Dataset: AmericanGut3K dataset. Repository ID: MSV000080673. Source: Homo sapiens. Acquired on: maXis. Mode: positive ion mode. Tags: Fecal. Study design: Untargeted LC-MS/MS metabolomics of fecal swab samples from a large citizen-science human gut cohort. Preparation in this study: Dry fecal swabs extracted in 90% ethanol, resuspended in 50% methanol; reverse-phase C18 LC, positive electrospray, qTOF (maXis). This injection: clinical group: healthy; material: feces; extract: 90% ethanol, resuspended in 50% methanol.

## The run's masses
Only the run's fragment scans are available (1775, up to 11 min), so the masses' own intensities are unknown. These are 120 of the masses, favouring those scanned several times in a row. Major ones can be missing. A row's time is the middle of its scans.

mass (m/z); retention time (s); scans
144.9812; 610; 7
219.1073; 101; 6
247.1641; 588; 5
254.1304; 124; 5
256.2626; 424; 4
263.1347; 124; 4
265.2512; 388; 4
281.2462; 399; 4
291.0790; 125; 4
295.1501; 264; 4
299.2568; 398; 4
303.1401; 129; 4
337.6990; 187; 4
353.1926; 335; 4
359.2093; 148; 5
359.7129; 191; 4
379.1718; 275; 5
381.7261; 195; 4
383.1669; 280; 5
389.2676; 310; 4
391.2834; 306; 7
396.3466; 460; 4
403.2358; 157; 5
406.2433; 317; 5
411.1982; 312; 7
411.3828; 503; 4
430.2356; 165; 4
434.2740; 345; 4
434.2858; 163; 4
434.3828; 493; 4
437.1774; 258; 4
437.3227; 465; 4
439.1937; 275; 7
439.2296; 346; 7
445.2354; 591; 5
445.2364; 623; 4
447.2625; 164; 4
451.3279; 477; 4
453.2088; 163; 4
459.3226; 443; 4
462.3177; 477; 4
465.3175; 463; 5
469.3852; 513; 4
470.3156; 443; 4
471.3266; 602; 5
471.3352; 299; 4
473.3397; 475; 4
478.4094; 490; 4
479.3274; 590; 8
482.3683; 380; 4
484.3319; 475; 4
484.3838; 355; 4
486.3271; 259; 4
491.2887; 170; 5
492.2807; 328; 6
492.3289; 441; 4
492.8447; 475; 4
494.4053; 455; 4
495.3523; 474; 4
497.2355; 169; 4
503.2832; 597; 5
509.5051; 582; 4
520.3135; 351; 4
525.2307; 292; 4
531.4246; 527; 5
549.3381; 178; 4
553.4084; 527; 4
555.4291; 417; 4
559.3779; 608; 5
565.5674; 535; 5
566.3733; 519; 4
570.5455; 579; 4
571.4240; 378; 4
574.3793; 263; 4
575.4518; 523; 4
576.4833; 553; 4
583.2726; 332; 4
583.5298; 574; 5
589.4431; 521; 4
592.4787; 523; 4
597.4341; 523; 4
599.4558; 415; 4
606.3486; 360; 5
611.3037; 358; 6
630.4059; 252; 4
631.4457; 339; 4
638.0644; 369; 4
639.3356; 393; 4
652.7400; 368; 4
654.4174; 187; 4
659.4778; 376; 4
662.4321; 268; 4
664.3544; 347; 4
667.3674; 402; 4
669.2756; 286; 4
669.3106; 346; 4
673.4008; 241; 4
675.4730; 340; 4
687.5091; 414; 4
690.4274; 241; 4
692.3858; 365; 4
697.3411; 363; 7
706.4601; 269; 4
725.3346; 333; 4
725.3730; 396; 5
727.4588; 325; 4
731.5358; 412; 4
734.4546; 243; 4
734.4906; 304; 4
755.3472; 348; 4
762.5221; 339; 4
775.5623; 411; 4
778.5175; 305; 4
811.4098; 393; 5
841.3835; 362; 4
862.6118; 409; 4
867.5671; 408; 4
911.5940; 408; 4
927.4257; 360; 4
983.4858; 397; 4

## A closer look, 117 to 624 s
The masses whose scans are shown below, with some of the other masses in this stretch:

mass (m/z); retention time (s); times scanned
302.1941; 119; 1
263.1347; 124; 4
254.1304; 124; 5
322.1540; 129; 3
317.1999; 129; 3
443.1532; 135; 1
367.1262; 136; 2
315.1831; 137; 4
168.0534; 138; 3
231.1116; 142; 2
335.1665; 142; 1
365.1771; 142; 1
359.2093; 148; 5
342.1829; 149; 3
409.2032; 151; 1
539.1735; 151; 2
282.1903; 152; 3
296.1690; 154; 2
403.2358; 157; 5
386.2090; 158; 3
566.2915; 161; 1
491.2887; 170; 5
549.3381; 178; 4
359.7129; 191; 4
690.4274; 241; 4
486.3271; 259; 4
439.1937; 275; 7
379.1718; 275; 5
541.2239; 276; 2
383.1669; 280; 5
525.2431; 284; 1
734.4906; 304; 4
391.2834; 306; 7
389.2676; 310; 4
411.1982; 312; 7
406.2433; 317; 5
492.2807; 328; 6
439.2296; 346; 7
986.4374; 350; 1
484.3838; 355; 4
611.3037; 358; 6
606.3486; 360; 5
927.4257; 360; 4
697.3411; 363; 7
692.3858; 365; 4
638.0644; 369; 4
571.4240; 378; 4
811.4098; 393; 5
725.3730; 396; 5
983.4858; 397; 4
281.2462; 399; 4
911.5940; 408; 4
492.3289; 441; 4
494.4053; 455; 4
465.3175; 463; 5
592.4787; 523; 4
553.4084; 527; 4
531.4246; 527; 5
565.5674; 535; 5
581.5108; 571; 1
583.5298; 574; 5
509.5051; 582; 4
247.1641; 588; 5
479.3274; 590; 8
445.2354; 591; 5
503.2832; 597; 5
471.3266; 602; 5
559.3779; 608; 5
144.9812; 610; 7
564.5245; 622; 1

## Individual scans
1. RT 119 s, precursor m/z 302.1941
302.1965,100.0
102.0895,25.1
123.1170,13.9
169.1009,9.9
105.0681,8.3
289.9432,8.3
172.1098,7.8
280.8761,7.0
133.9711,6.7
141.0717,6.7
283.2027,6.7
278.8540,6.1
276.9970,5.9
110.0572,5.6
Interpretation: Ion formula probably C15H28NO5+. A better scan would help confirm this.

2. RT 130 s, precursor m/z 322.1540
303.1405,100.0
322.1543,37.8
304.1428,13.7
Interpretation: Ion formula probably C19H20N3O2+. A better scan would help confirm this.

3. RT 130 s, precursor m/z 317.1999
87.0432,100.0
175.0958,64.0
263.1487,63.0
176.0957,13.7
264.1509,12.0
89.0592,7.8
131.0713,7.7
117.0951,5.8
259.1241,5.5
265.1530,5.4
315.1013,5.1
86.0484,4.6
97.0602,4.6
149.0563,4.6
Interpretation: Low-mass fragments fit 89.0592 C4H9O2+, 87.0432 C4H7O2+. No confident formula. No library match.

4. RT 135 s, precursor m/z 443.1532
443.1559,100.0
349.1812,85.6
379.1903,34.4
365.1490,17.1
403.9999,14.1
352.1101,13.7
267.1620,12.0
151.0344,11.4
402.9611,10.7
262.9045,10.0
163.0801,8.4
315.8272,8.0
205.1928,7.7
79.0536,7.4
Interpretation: Ion formula probably C19H24N4NaO7+. Another ion of the same compound would help confirm this.

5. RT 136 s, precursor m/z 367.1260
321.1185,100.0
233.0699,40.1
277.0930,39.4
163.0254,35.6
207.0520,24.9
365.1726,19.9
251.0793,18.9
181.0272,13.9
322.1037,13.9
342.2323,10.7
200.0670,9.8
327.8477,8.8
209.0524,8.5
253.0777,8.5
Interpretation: Ion C20H19N2O5+, likely [M+H]+ of C20H18N2O5; structure open. A better scan would help confirm this. (p = 0.73).
Peaks: 163.0254 C8H5NO3+• | 207.0520 C10H9NO4+• | 233.0699 C15H9N2O+ (loss of C5H10O4) | 251.0793 C12H13NO5+• | 277.0930 C14H15NO5+•

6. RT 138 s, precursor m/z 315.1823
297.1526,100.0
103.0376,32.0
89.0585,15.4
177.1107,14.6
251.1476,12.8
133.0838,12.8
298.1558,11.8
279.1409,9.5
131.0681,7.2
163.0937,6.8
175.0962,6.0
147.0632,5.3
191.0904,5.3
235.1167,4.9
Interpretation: Reads as magnesium adduct ion (MgC15H31O3S+). (p = 0.50)

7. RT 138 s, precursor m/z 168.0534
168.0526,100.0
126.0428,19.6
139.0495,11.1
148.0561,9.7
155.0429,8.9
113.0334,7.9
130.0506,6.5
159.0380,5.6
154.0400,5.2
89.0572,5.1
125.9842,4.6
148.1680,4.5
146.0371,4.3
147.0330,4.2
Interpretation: Precursor loses C2H2O to 126.0428. Low-mass fragments fit 139.0495 C6H7N2O2+, 113.0334 C4H5N2O2+. No confident formula. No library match.

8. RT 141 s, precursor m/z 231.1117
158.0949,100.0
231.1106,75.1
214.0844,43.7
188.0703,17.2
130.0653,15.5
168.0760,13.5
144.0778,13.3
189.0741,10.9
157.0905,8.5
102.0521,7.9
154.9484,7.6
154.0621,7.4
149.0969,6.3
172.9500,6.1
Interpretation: Composition C13H15N2O2+; not identified further. A better scan would help confirm this.

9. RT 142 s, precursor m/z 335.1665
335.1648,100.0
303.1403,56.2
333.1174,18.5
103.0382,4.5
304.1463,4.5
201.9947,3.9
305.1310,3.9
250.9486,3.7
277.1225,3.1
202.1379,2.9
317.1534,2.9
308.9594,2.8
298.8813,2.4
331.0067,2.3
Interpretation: Precursor loses CH4O to 303.1403. Low-mass fragments fit 103.0382 C4H7O3+. No confident formula. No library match.

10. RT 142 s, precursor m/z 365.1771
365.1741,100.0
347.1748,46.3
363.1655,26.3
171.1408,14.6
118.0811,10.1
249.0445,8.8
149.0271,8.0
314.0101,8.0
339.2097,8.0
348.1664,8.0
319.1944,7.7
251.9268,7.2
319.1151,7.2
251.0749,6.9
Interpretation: Ion formula probably C21H22FN4O+. A better scan would help confirm this.

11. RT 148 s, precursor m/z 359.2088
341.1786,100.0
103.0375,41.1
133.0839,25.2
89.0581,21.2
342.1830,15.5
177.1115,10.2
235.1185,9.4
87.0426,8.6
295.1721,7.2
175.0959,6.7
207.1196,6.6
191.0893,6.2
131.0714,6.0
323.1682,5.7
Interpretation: Reads as magnesium adduct ion (MgC17H35O4S+). (p = 0.81)

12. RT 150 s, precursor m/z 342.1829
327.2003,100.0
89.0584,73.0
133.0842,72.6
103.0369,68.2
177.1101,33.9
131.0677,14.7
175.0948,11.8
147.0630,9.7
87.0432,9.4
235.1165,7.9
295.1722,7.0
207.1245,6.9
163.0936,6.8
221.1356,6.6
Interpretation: Reads as magnesium adduct ion (MgC18H28N3S+). (p = 0.64)

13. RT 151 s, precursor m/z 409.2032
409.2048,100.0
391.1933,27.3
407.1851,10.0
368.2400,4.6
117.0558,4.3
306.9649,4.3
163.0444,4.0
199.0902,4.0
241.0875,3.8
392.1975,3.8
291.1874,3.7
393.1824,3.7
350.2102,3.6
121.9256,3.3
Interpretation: Precursor loses H2O to 391.1933. Formula candidates: C23H26FN4O2+, score 0.76. If right, neutral C23H25FN4O2, [M+H]+. Assuming C23H26FN4O2+: assigned product ions: 391.1933 C23H24FN4O+, 241.0875 C13H10FN4+, 199.0902 C14H12F+. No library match.

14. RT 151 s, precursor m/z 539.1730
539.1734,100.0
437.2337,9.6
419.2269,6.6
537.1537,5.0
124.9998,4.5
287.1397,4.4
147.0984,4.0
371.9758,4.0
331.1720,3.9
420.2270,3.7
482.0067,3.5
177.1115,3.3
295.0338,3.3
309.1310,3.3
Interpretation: No confident formula. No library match.

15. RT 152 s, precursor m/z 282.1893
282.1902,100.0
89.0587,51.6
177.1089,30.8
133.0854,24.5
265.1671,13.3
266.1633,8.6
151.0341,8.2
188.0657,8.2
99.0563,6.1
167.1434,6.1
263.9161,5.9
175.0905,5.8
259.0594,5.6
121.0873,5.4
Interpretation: Ion formula probably C12H28NO6+. A better scan would help confirm this.

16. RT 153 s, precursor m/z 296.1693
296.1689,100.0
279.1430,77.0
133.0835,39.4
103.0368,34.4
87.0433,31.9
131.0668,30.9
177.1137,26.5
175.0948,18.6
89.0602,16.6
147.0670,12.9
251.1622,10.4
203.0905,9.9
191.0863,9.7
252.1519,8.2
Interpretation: Ion formula probably C12H26NO7+. The call may need more than this one scan. (p = 0.55).
Peaks: 87.0433 C4H7O2+ | 89.0602 C4H9O2+ | 203.0905 C9H15O5+ | 279.1430 C12H23O7+ (loss of NH3) | 296.1689 C12H26NO7+ precursor

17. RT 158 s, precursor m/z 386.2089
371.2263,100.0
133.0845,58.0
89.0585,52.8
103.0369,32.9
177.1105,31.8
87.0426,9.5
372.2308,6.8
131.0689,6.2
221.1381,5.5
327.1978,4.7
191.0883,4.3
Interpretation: Reads as magnesium adduct ion (MgC13H34N2O9+). (p = 0.74)

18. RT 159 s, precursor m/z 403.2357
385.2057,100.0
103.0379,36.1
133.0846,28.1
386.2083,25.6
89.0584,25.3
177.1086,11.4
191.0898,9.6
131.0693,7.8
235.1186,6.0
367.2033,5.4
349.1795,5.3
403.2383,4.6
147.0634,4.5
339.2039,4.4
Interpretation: Reads as magnesium adduct ion (MgC14H36N4O6Na+). (p = 0.73)

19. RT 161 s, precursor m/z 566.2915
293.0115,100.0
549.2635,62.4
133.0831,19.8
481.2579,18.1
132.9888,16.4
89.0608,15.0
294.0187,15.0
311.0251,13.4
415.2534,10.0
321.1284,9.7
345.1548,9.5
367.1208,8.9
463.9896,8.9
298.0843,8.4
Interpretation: Precursor loses NH3 to 549.2635. Formula candidates: C27H45NNaO10+, score 0.16. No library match.

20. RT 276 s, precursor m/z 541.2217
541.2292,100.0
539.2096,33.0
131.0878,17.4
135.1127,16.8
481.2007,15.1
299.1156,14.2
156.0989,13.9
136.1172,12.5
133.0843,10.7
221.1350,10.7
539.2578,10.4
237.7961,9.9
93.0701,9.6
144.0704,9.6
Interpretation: Precursor loses C2H4O2 to 481.2007. Low-mass fragments fit 93.0701 C7H9+. No confident formula. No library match.

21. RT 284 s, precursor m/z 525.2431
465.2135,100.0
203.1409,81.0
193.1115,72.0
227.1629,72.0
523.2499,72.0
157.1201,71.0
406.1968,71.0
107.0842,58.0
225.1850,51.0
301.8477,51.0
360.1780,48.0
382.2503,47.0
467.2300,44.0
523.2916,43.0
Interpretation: Ion formula probably C28H38NaO8+. A better scan would help confirm this.

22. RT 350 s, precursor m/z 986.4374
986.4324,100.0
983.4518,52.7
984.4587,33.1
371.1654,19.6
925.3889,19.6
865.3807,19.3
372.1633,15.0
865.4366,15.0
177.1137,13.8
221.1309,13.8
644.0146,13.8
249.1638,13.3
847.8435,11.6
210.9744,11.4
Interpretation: No confident formula. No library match.

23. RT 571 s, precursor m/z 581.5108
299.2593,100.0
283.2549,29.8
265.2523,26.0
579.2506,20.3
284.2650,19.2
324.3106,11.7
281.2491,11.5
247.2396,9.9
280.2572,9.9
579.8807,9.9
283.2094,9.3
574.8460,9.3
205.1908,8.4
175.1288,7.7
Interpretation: Ion formula probably C36H69O5+. A better scan would help confirm this. (p = 0.80).
Peaks: 265.2523 C18H33O+ | 299.2593 C18H35O3+

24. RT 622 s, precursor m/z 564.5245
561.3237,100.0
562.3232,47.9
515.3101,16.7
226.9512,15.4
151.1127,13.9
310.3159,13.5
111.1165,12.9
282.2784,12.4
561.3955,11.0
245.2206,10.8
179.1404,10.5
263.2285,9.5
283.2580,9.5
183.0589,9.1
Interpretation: Low-mass fragments fit 111.1165 C8H15+. No confident formula. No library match.

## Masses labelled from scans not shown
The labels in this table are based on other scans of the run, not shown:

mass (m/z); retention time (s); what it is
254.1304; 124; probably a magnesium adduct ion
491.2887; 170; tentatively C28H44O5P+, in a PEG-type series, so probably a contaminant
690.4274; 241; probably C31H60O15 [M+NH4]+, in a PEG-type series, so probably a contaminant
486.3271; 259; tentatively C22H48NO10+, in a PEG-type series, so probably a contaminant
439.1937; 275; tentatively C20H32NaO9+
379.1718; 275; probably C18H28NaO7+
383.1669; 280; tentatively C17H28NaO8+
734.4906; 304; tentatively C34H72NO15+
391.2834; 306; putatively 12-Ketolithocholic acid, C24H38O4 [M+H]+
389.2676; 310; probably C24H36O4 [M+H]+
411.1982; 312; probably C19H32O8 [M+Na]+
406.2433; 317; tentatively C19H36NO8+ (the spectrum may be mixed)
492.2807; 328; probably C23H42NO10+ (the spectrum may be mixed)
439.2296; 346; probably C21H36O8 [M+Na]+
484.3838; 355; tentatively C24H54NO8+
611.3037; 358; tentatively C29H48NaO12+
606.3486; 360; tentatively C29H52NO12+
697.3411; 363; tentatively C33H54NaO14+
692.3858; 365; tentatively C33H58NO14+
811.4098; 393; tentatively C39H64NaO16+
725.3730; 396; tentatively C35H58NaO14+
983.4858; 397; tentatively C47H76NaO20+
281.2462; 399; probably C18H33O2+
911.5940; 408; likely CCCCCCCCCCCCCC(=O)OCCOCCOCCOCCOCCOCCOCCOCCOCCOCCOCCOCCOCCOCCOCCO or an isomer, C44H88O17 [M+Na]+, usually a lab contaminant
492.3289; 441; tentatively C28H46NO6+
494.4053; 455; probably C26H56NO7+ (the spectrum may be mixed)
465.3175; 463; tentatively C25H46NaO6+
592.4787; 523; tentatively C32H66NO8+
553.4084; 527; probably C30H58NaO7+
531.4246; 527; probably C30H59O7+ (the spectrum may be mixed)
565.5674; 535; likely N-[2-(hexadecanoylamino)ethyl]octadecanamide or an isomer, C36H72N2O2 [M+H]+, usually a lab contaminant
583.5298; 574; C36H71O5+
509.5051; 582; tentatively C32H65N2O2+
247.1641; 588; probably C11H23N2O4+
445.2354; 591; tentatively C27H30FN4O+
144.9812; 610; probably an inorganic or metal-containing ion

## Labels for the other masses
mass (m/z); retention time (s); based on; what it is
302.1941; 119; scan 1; tentatively C15H28NO5+
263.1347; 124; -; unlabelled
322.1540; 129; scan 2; tentatively C19H20N3O2+
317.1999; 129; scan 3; unlabelled
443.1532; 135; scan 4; tentatively C19H24N4NaO7+
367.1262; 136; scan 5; probably C20H18N2O5 [M+H]+
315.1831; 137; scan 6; probably a magnesium adduct ion, in a PEG-type series, so probably a contaminant
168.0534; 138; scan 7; unlabelled
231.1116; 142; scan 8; probably C13H15N2O2+
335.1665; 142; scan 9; unlabelled
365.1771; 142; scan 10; tentatively C21H22FN4O+
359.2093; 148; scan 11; probably a magnesium adduct ion, in a PEG-type series, so probably a contaminant
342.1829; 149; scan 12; probably a magnesium adduct ion, in a PEG-type series, so probably a contaminant
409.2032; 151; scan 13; unlabelled
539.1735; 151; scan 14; unlabelled
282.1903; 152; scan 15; tentatively C12H28NO6+
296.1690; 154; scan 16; tentatively C12H26NO7+
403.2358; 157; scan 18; probably a magnesium adduct ion, in a PEG-type series, so probably a contaminant
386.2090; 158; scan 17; probably a magnesium adduct ion, in a PEG-type series, so probably a contaminant
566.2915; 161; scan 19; unlabelled
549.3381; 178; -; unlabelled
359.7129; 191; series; likely an ethoxylated polymer, in a series with steps of C2H4O
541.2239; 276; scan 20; unlabelled
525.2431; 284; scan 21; tentatively C28H38NaO8+
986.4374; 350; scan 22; unlabelled
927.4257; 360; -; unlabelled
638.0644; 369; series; likely an ethoxylated polymer, in a series with steps of C2H4O
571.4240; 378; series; likely an ethoxylated polymer, in a series with steps of C2H4O
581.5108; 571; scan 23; tentatively C36H69O5+
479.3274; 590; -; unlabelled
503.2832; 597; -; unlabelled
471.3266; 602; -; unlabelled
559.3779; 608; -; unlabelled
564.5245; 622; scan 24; unlabelled